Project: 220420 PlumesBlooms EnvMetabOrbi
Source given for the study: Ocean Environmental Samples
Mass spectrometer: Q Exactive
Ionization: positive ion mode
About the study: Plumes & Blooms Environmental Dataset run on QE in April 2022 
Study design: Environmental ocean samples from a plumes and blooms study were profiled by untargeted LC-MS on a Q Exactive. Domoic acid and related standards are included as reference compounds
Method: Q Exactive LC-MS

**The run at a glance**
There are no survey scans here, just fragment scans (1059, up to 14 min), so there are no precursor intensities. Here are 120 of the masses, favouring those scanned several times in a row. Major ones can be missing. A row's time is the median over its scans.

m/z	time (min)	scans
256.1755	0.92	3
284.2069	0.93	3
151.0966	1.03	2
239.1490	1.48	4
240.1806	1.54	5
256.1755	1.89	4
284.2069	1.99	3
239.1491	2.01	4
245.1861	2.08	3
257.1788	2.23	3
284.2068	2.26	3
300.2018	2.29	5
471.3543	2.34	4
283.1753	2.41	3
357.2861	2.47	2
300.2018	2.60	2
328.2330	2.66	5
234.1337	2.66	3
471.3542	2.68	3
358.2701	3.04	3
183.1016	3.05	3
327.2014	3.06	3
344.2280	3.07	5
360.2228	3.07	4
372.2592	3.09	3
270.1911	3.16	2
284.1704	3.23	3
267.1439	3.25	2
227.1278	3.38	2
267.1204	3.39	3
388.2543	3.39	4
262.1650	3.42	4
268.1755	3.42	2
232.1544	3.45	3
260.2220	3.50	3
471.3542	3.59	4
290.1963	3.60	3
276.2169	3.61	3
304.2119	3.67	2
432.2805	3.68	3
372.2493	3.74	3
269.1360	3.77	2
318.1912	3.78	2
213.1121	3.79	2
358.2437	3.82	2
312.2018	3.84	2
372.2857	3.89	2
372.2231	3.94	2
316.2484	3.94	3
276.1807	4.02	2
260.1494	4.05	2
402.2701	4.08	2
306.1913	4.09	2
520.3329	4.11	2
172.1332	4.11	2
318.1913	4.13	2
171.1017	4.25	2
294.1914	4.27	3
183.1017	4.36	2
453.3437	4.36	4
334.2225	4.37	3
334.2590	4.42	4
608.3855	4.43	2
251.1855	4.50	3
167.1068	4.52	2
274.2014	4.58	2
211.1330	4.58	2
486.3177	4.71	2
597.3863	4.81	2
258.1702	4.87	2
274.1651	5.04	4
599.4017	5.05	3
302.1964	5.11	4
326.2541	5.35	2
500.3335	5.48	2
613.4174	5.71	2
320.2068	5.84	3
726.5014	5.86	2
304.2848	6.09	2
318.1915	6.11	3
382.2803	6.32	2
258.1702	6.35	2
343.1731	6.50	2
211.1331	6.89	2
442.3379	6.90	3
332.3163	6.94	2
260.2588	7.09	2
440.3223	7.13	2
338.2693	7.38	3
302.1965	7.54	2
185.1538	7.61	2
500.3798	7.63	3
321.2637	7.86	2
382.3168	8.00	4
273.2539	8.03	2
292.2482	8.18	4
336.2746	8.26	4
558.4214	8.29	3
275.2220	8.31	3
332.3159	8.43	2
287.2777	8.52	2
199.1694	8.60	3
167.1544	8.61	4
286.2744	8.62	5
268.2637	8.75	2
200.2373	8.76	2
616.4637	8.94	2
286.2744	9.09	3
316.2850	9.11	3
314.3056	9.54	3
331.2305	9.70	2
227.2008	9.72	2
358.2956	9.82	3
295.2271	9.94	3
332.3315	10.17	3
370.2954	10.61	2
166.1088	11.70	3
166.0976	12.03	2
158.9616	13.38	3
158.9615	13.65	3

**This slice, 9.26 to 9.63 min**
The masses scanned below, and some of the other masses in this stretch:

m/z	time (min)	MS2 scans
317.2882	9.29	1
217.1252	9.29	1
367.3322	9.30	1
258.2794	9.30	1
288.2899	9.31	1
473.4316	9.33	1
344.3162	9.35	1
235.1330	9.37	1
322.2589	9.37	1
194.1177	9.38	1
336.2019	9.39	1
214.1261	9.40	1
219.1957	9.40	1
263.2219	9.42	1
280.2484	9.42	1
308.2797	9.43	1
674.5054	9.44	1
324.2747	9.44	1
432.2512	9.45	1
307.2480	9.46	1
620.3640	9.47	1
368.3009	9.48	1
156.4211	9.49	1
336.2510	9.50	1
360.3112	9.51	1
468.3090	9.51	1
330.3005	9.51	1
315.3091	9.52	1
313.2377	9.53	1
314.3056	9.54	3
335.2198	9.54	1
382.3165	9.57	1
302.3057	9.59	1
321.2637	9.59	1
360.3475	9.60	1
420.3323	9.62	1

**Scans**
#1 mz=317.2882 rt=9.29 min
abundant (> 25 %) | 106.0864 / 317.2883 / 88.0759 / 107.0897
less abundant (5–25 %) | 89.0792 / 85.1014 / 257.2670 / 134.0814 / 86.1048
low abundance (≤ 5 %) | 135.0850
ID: Tentative composition C18H38NO3+. The selected precursor is its M+1 isotope peak.

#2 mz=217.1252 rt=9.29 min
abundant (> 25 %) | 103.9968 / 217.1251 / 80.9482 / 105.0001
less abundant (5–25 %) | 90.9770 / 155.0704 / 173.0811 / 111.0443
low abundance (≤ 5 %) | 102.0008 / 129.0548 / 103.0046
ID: No confident formula. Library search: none.

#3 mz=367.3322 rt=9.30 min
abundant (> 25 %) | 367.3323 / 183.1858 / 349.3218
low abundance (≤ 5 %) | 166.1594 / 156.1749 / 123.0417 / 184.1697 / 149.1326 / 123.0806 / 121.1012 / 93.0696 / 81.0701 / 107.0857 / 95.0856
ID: [M+H]+ of C22H42N2O2, probably 1,13-diazacyclotetracosane-2,14-dione, O=C1CCCCCCCCCCNC(=O)CCCCCCCCCCN1.
Candidates for C22H42N2O2 [M+H]+, with the chance of each:
  1,13-diazacyclotetracosane-2,14-dione, O=C1CCCCCCCCCCNC(=O)CCCCCCCCCCN1, p=0.76
  not listed, p=0.24
Peaks:
  121.1012 C9H13+
  123.0806 C8H11O+
  149.1326 C11H17+
  156.1749 C10H22N+
  166.1594 C11H20N+
  183.1858 C11H23N2+ loss of C11H20O2
  184.1697 C11H22NO+ loss of C11H21NO
  349.3218 C22H41N2O+ loss of H2O
  367.3323 C22H43N2O2+ precursor

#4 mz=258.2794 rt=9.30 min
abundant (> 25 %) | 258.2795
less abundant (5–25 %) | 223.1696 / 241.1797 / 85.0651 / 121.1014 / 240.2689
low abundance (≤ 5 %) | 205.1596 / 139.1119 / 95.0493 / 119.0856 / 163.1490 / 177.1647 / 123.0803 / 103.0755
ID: Losses from the precursor: H2O to 240.2689. No confident formula. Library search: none.

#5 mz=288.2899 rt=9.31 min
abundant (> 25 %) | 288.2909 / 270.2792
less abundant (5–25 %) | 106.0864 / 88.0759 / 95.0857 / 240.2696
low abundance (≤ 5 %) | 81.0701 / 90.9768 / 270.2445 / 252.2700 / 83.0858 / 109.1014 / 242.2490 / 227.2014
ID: The ion is C17H38NO2+. Class: Fatty Acyls.
Peaks:
  81.0701 C6H9+
  83.0858 C6H11+
  88.0759 C4H10NO+
  95.0857 C7H11+
  106.0864 C4H12NO2+ loss of C13H26
  109.1014 C8H13+
  240.2696 C16H34N+ loss of CH4O2
  242.2490 C15H32NO+ loss of C2H6O
  270.2792 C17H36NO+ loss of H2O
  288.2909 C17H38NO2+ precursor

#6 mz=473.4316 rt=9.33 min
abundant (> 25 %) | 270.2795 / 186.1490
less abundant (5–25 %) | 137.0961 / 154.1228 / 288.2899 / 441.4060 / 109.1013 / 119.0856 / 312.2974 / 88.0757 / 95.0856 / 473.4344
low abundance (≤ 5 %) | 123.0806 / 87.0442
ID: C27H57N2O4+; most likely C27H56N2O4 as [M+H]+. No structure assigned.
Peaks:
  88.0757 C4H10NO+
  95.0856 C7H11+
  109.1013 C8H13+
  119.0856 C9H11+
  137.0961 C9H13O+
  154.1228 C9H16NO+
  186.1490 C10H20NO2+
  270.2795 C17H36NO+
  288.2899 C17H38NO2+ loss of C10H19NO2
  441.4060 C26H53N2O3+ loss of CH4O
  473.4344 C27H57N2O4+ precursor

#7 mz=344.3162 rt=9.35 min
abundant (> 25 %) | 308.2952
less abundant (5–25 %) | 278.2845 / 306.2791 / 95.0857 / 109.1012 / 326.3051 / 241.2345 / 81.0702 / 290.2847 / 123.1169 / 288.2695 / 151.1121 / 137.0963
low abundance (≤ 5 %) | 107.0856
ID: C20H42NO3+; most likely C20H41NO3 as [M+H]+. No structure assigned.
Peaks:
  81.0702 C6H9+
  95.0857 C7H11+
  107.0856 C8H11+
  109.1012 C8H13+
  123.1169 C9H15+
  137.0963 C9H13O+
  151.1121 C10H15O+
  278.2845 C19H36N+
  290.2847 C20H36N+ loss of 3 H2O
  308.2952 C20H38NO+ loss of 2 H2O
  326.3051 C20H40NO2+ loss of H2O

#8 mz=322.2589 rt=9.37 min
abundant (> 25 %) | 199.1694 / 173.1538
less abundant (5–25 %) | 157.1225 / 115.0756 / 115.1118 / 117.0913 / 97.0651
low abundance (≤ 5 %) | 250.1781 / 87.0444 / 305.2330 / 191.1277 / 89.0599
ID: Tentative formulas, best first: C16H36NO5+ 0.63. The first would be C16H32O5 as [M+NH4]+. Under C16H36NO5+: fragment formulas: 173.1538 C10H21O2+, 157.1225 C9H17O2+, 117.0913 C6H13O2+, 115.1118 C7H15O+, 115.0756 C6H11O2+, 97.0651 C6H9O+. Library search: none.

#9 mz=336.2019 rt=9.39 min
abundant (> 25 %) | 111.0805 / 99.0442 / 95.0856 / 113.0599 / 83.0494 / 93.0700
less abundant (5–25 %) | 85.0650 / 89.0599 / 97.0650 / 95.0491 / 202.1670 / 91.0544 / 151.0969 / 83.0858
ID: The ion is C15H30NO7+.
Peaks:
  83.0494 C5H7O+
  83.0858 C6H11+
  85.0650 C5H9O+
  89.0599 C4H9O2+
  91.0544 C7H7+
  93.0700 C7H9+
  95.0491 C6H7O+
  95.0856 C7H11+
  97.0650 C6H9O+
  99.0442 C5H7O2+
  111.0805 C7H11O+
  113.0599 C6H9O2+
  151.0969 C6H15O4+ loss of C9H15NO3

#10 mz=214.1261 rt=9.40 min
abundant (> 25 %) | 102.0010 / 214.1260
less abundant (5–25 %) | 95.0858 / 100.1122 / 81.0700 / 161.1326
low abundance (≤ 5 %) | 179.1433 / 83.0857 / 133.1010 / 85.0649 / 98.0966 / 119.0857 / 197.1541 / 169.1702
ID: [M+H]+ of C11H19NOS, probably Octhilinone, CCCCCCCCn1sccc1=O.
Candidates for C11H19NOS [M+H]+, with the chance of each:
  Octhilinone, CCCCCCCCn1sccc1=O, p=0.90
  not listed, p=0.10
Peaks:
  81.0700 C6H9+ loss of C5H11NOS
  95.0858 C7H11+ loss of C4H9NOS
  100.1122 C6H14N+ loss of C5H6OS
  102.0010 C3H4NOS+ loss of C8H16
  214.1260 C11H20NOS+ precursor

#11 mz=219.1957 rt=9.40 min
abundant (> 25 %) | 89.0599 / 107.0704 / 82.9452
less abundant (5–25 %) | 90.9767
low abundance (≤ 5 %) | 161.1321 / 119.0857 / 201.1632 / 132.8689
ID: C12H27O3+; most likely C12H26O3 as [M+H]+. No structure assigned.
Peaks:
  107.0704 C4H11O3+ loss of C8H16

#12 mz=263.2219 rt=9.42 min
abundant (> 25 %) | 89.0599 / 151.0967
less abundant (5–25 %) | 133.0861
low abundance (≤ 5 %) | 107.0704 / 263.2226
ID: The ion is C14H31O4+. Class: Organooxygen compounds.
Peaks:
  151.0967 C6H15O4+ loss of C8H16
  263.2226 C14H31O4+ precursor

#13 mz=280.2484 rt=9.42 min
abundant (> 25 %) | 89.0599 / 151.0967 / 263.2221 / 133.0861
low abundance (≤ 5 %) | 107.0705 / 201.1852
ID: C14H34NO4+; most likely C14H30O4 as [M+NH4]+. No structure assigned. Class: Organooxygen compounds.
Candidates for C14H30O4 [M+NH4]+, with the chance of each:
  2-[2-(2-octoxyethoxy)ethoxy]ethanol, CCCCCCCCOCCOCCOCCO, p=0.43
  not listed, p=0.57
Peaks:
  107.0705 C4H11O3+ loss of C10H23NO
  151.0967 C6H15O4+ loss of C8H19N
  201.1852 C12H25O2+
  263.2221 C14H31O4+ loss of NH3

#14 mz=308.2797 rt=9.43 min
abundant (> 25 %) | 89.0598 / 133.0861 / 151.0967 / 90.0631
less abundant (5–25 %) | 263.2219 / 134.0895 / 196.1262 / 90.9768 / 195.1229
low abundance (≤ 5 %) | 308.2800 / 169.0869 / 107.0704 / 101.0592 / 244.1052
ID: Tentative composition C16H38NO4+.
Candidates for C16H34O4 [M+NH4]+, with the chance of each:
  2-[2-(2-decoxyethoxy)ethoxy]ethanol, CCCCCCCCCCOCCOCCOCCO, p=0.17
  not listed, p=0.83
Peaks:
  151.0967 C6H15O4+ loss of C10H23N
  263.2219 C14H31O4+ loss of C2H7N
  308.2800 C16H38NO4+ precursor

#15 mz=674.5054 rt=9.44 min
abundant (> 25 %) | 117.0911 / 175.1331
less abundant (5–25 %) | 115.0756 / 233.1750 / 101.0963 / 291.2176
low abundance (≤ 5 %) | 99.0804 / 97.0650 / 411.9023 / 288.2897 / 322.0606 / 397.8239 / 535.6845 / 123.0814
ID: [M+NH4]+ of C33H68O12, probably PPG (11), CC(O)COC(C)COC(C)COC(C)COC(C)COC(C)COC(C)COC(C)COC(C)COC(C)COC(C)CO. Class: Organooxygen compounds.
Candidates for C33H68O12 [M+NH4]+, with the chance of each:
  PPG (11), CC(O)COC(C)COC(C)COC(C)COC(C)COC(C)COC(C)COC(C)COC(C)COC(C)COC(C)CO, p=0.71
  not listed, p=0.29
Peaks:
  99.0804 C6H11O+
  101.0963 C6H13O+
  115.0756 C6H11O2+
  117.0911 C6H13O2+
  175.1331 C9H19O3+
  233.1750 C12H25O4+
  291.2176 C15H31O5+

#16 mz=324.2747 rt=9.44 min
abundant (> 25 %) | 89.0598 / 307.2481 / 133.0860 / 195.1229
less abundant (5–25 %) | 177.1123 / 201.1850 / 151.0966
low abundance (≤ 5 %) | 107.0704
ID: [M+NH4]+ of C16H34O5, probably CCCCCCCCOCCOCCOCCOCCO. Class: Organooxygen compounds.
Candidates for C16H34O5 [M+NH4]+, with the chance of each:
  CCCCCCCCOCCOCCOCCOCCO, p=0.71
  not listed, p=0.29
Peaks:
  89.0598 C4H9O2+ (*CCOCCO)
  107.0704 C4H11O3+ (*OCCOCCO)
  133.0860 C6H13O3+ (*CCOCCOCCO)
  151.0966 C6H15O4+ (*OCCOCCOCCO)
  177.1123 C8H17O4+ (*CCOCCOCCOCCO)
  195.1229 C8H19O5+ (*OCCOCCOCCOCCO)
  307.2481 C16H35O5+ loss of NH3

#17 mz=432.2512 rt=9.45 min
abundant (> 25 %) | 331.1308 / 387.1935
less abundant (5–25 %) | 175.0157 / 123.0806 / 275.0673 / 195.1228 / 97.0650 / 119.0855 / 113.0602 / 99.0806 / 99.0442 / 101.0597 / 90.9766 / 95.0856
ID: Losses from the precursor: C2H7N to 387.1935. Fragments with one fitting formula: 123.0806 C8H11O+, 119.0855 C9H11+, 113.0602 C6H9O2+, 101.0597 C5H9O2+, 99.0806 C6H11O+, 99.0442 C5H7O2+, 97.0650 C6H9O+, 95.0856 C7H11+. Tentative formulas, best first: C21H39NO6P+ 0.37. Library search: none.

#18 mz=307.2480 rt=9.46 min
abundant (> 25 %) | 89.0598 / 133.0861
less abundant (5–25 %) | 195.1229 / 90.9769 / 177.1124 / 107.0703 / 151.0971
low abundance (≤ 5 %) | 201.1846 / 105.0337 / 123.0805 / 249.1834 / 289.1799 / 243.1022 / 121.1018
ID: Comes out with scan 16, and the two masses fit one molecule, C16H34O5, as [M+NH4]+ there and [M+H]+ here. That would make the ion C16H35O5+.
Peaks:
  89.0598 C4H9O2+
  107.0703 C4H11O3+
  133.0861 C6H13O3+ loss of C10H22O2
  151.0971 C6H15O4+ loss of C10H20O
  177.1124 C8H17O4+ loss of C8H18O
  195.1229 C8H19O5+ loss of C8H16
  201.1846 C12H25O2+ loss of C4H10O3

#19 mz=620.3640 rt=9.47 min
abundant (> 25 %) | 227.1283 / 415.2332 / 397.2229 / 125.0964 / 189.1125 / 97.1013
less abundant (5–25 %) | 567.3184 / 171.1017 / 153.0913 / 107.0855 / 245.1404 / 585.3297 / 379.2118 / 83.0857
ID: Tentative composition C30H54NO12+.
Peaks:
  83.0857 C6H11+
  97.1013 C7H13+
  107.0855 C8H11+
  125.0964 C8H13O+
  153.0913 C9H13O2+
  171.1017 C9H15O3+
  189.1125 C9H17O4+
  227.1283 C12H19O4+
  397.2229 C21H33O7+
  415.2332 C21H35O8+
  567.3184 C30H47O10+ loss of 2 H2O + NH3
  585.3297 C30H49O11+ loss of H2O + NH3

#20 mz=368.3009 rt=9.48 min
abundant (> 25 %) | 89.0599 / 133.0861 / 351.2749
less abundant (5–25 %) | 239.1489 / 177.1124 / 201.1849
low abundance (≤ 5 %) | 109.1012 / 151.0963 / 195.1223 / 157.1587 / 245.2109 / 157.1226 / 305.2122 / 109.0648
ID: Tentatively 3,6,9,12,15-Pentaoxatricosan-1-ol, CCCCCCCCOCCOCCOCCOCCOCCO (C18H38O6, [M+NH4]+). Class: Organooxygen compounds.
Candidates for C18H38O6 [M+NH4]+, with the chance of each:
  3,6,9,12,15-Pentaoxatricosan-1-ol, CCCCCCCCOCCOCCOCCOCCOCCO, p=0.69
  not listed, p=0.31
Peaks:
  89.0599 C4H9O2+
  109.1012 C8H13+
  133.0861 C6H13O3+
  177.1124 C8H17O4+
  201.1849 C12H25O2+
  239.1489 C10H23O6+ loss of C8H19N
  351.2749 C18H39O6+ loss of NH3

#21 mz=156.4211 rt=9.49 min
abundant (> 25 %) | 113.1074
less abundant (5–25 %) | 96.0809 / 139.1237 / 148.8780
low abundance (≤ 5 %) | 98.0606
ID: No confident formula. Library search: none.

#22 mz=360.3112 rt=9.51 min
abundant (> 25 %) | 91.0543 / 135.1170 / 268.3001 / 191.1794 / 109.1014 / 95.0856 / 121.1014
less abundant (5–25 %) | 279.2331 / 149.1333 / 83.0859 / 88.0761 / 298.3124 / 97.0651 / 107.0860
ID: Tentative composition C20H42NO4+.
Peaks:
  83.0859 C6H11+
  88.0761 C4H10NO+
  91.0543 C7H7+
  95.0856 C7H11+
  97.0651 C6H9O+
  107.0860 C8H11+
  109.1014 C8H13+
  121.1014 C9H13+
  135.1170 C10H15+
  149.1333 C11H17+
  191.1794 C14H23+
  268.3001 C18H38N+ loss of C2H4O4
  279.2331 C18H31O2+

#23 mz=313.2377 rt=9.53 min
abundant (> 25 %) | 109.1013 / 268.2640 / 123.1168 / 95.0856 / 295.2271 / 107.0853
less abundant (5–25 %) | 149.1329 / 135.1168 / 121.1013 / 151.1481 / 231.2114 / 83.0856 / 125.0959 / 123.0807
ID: The ion is C18H33O4+.
Peaks:
  83.0856 C6H11+
  95.0856 C7H11+
  107.0853 C8H11+
  109.1013 C8H13+
  121.1013 C9H13+ loss of C9H20O4
  123.0807 C8H11O+ loss of C10H22O3
  123.1168 C9H15+ loss of C9H18O4
  125.0959 C8H13O+ loss of C10H20O3
  135.1168 C10H15+ loss of C8H18O4
  149.1329 C11H17+ loss of C7H16O4
  151.1481 C11H19+ loss of C7H14O4
  231.2114 C17H27+
  295.2271 C18H31O3+ loss of H2O

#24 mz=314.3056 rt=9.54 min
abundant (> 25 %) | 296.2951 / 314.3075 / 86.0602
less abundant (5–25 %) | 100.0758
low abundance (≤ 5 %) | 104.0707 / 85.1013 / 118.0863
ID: C19H40NO2+; most likely C19H39NO2 as [M+H]+. No structure assigned.
Peaks:
  86.0602 C4H8NO+
  100.0758 C5H10NO+
  296.2951 C19H38NO+ loss of H2O
  314.3075 C19H40NO2+ precursor

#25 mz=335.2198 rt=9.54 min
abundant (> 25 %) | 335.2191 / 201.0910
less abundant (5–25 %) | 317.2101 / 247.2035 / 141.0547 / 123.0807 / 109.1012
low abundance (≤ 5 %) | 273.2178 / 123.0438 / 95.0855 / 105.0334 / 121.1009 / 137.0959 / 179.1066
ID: Tentative composition C18H32NaO4+.
Peaks:
  95.0855 C7H11+
  105.0334 C7H5O+
  109.1012 C8H13+
  121.1009 C9H13+
  123.0438 C7H7O2+
  123.0807 C8H11O+
  137.0959 C9H13O+ loss of C9H19NaO3
  141.0547 C7H9O3+ loss of C11H23NaO
  179.1066 C11H15O2+
  247.2035 C15H28NaO+ loss of C3H4O3
  317.2101 C18H30NaO3+ loss of H2O
  335.2191 C18H32NaO4+ precursor

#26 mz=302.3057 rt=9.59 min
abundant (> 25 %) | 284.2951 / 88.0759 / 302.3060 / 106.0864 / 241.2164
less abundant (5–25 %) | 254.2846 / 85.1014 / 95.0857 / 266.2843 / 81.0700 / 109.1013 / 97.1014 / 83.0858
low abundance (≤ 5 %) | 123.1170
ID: The ion is C18H40NO2+.
Peaks:
  81.0700 C6H9+
  83.0858 C6H11+
  85.1014 C6H13+
  95.0857 C7H11+
  97.1014 C7H13+
  109.1013 C8H13+
  123.1170 C9H15+
  254.2846 C17H36N+ loss of CH4O2
  266.2843 C18H36N+ loss of 2 H2O
  284.2951 C18H38NO+ loss of H2O
  302.3060 C18H40NO2+ precursor

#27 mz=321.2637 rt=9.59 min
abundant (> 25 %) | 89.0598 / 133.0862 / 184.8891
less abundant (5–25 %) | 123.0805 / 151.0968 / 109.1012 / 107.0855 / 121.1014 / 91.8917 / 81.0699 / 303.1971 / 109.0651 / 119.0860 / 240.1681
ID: Tentative composition C17H37O5+.
Candidates for C17H36O5 [M+H]+, with the chance of each:
  11-[2-[2-(2-hydroxyethoxy)ethoxy]ethoxy]undecan-1-ol, OCCCCCCCCCCCOCCOCCOCCO, p=0.30
  2-[2-[2-(2-nonoxyethoxy)ethoxy]ethoxy]ethanol, CCCCCCCCCOCCOCCOCCOCCO, p=0.05
  not listed, p=0.65
Peaks:
  81.0699 C6H9+
  107.0855 C8H11+
  109.0651 C7H9O+
  109.1012 C8H13+
  119.0860 C9H11+
  121.1014 C9H13+
  123.0805 C8H11O+
  151.0968 C6H15O4+ loss of C11H22O

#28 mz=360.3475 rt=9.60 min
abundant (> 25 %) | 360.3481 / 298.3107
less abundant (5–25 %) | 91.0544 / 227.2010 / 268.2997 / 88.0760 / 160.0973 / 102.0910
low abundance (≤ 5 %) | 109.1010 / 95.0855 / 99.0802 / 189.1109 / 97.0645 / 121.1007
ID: Tentative composition C21H46NO3+.
Peaks:
  88.0760 C4H10NO+
  91.0544 C7H7+
  95.0855 C7H11+
  97.0645 C6H9O+
  99.0802 C6H11O+
  102.0910 C5H12NO+
  109.1010 C8H13+
  121.1007 C9H13+
  268.2997 C18H38N+ loss of C3H8O3
  298.3107 C19H40NO+ loss of C2H6O2
  360.3481 C21H46NO3+ precursor

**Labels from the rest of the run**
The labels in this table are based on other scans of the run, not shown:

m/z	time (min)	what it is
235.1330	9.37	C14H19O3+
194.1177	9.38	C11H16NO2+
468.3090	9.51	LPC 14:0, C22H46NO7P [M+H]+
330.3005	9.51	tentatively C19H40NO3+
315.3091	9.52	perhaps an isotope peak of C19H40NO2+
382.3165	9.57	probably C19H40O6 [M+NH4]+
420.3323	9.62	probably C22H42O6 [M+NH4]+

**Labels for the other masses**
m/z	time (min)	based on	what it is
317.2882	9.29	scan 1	perhaps an isotope peak of C18H38NO3+
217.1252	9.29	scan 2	not assigned
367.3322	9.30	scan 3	likely 1,13-diazacyclotetracosane-2,14-dione, C22H42N2O2 [M+H]+, usually a lab contaminant
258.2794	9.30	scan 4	not assigned
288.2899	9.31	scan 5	C17H38NO2+
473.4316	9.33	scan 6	probably C27H56N2O4 [M+H]+
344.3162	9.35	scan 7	probably C20H41NO3 [M+H]+
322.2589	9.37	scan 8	not assigned
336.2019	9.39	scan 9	C15H30NO7+
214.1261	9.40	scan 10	likely Octhilinone, C11H19NOS [M+H]+, usually a lab contaminant
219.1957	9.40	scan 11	probably C12H26O3 [M+H]+
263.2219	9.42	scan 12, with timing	probably [M+H]+ of the molecule that gives 280.2484 (C14H30O4)
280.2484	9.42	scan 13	probably C14H30O4 [M+NH4]+
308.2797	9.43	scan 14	tentatively C16H38NO4+
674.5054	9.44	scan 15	likely PPG (11), C33H68O12 [M+NH4]+, usually a lab contaminant
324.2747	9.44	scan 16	likely CCCCCCCCOCCOCCOCCOCCO, C16H34O5 [M+NH4]+, usually a lab contaminant
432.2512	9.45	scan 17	not assigned
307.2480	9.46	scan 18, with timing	probably [M+H]+ of the molecule that gives 324.2747 (likely CCCCCCCCOCCOCCOCCOCCO), usually a lab contaminant
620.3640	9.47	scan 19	tentatively C30H54NO12+
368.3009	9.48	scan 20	tentatively 3,6,9,12,15-Pentaoxatricosan-1-ol, C18H38O6 [M+NH4]+, usually a lab contaminant
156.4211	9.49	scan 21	not assigned
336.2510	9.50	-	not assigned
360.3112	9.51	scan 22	tentatively C20H42NO4+
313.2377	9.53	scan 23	C18H33O4+
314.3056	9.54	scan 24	probably C19H39NO2 [M+H]+
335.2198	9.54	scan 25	tentatively C18H32NaO4+
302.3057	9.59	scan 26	C18H40NO2+
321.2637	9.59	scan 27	tentatively C17H37O5+
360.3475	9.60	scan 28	tentatively C21H46NO3+

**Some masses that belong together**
- At 9.42 min, 2 masses probably come from one molecule, C14H30O4: 280.2484 [M+NH4]+ and 263.2219 [M+H]+.
- At 9.44 min, 2 masses probably come from one molecule, likely CCCCCCCCOCCOCCOCCOCCO (C16H34O5), usually a lab contaminant: 324.2747 [M+NH4]+ and 307.2480 [M+H]+.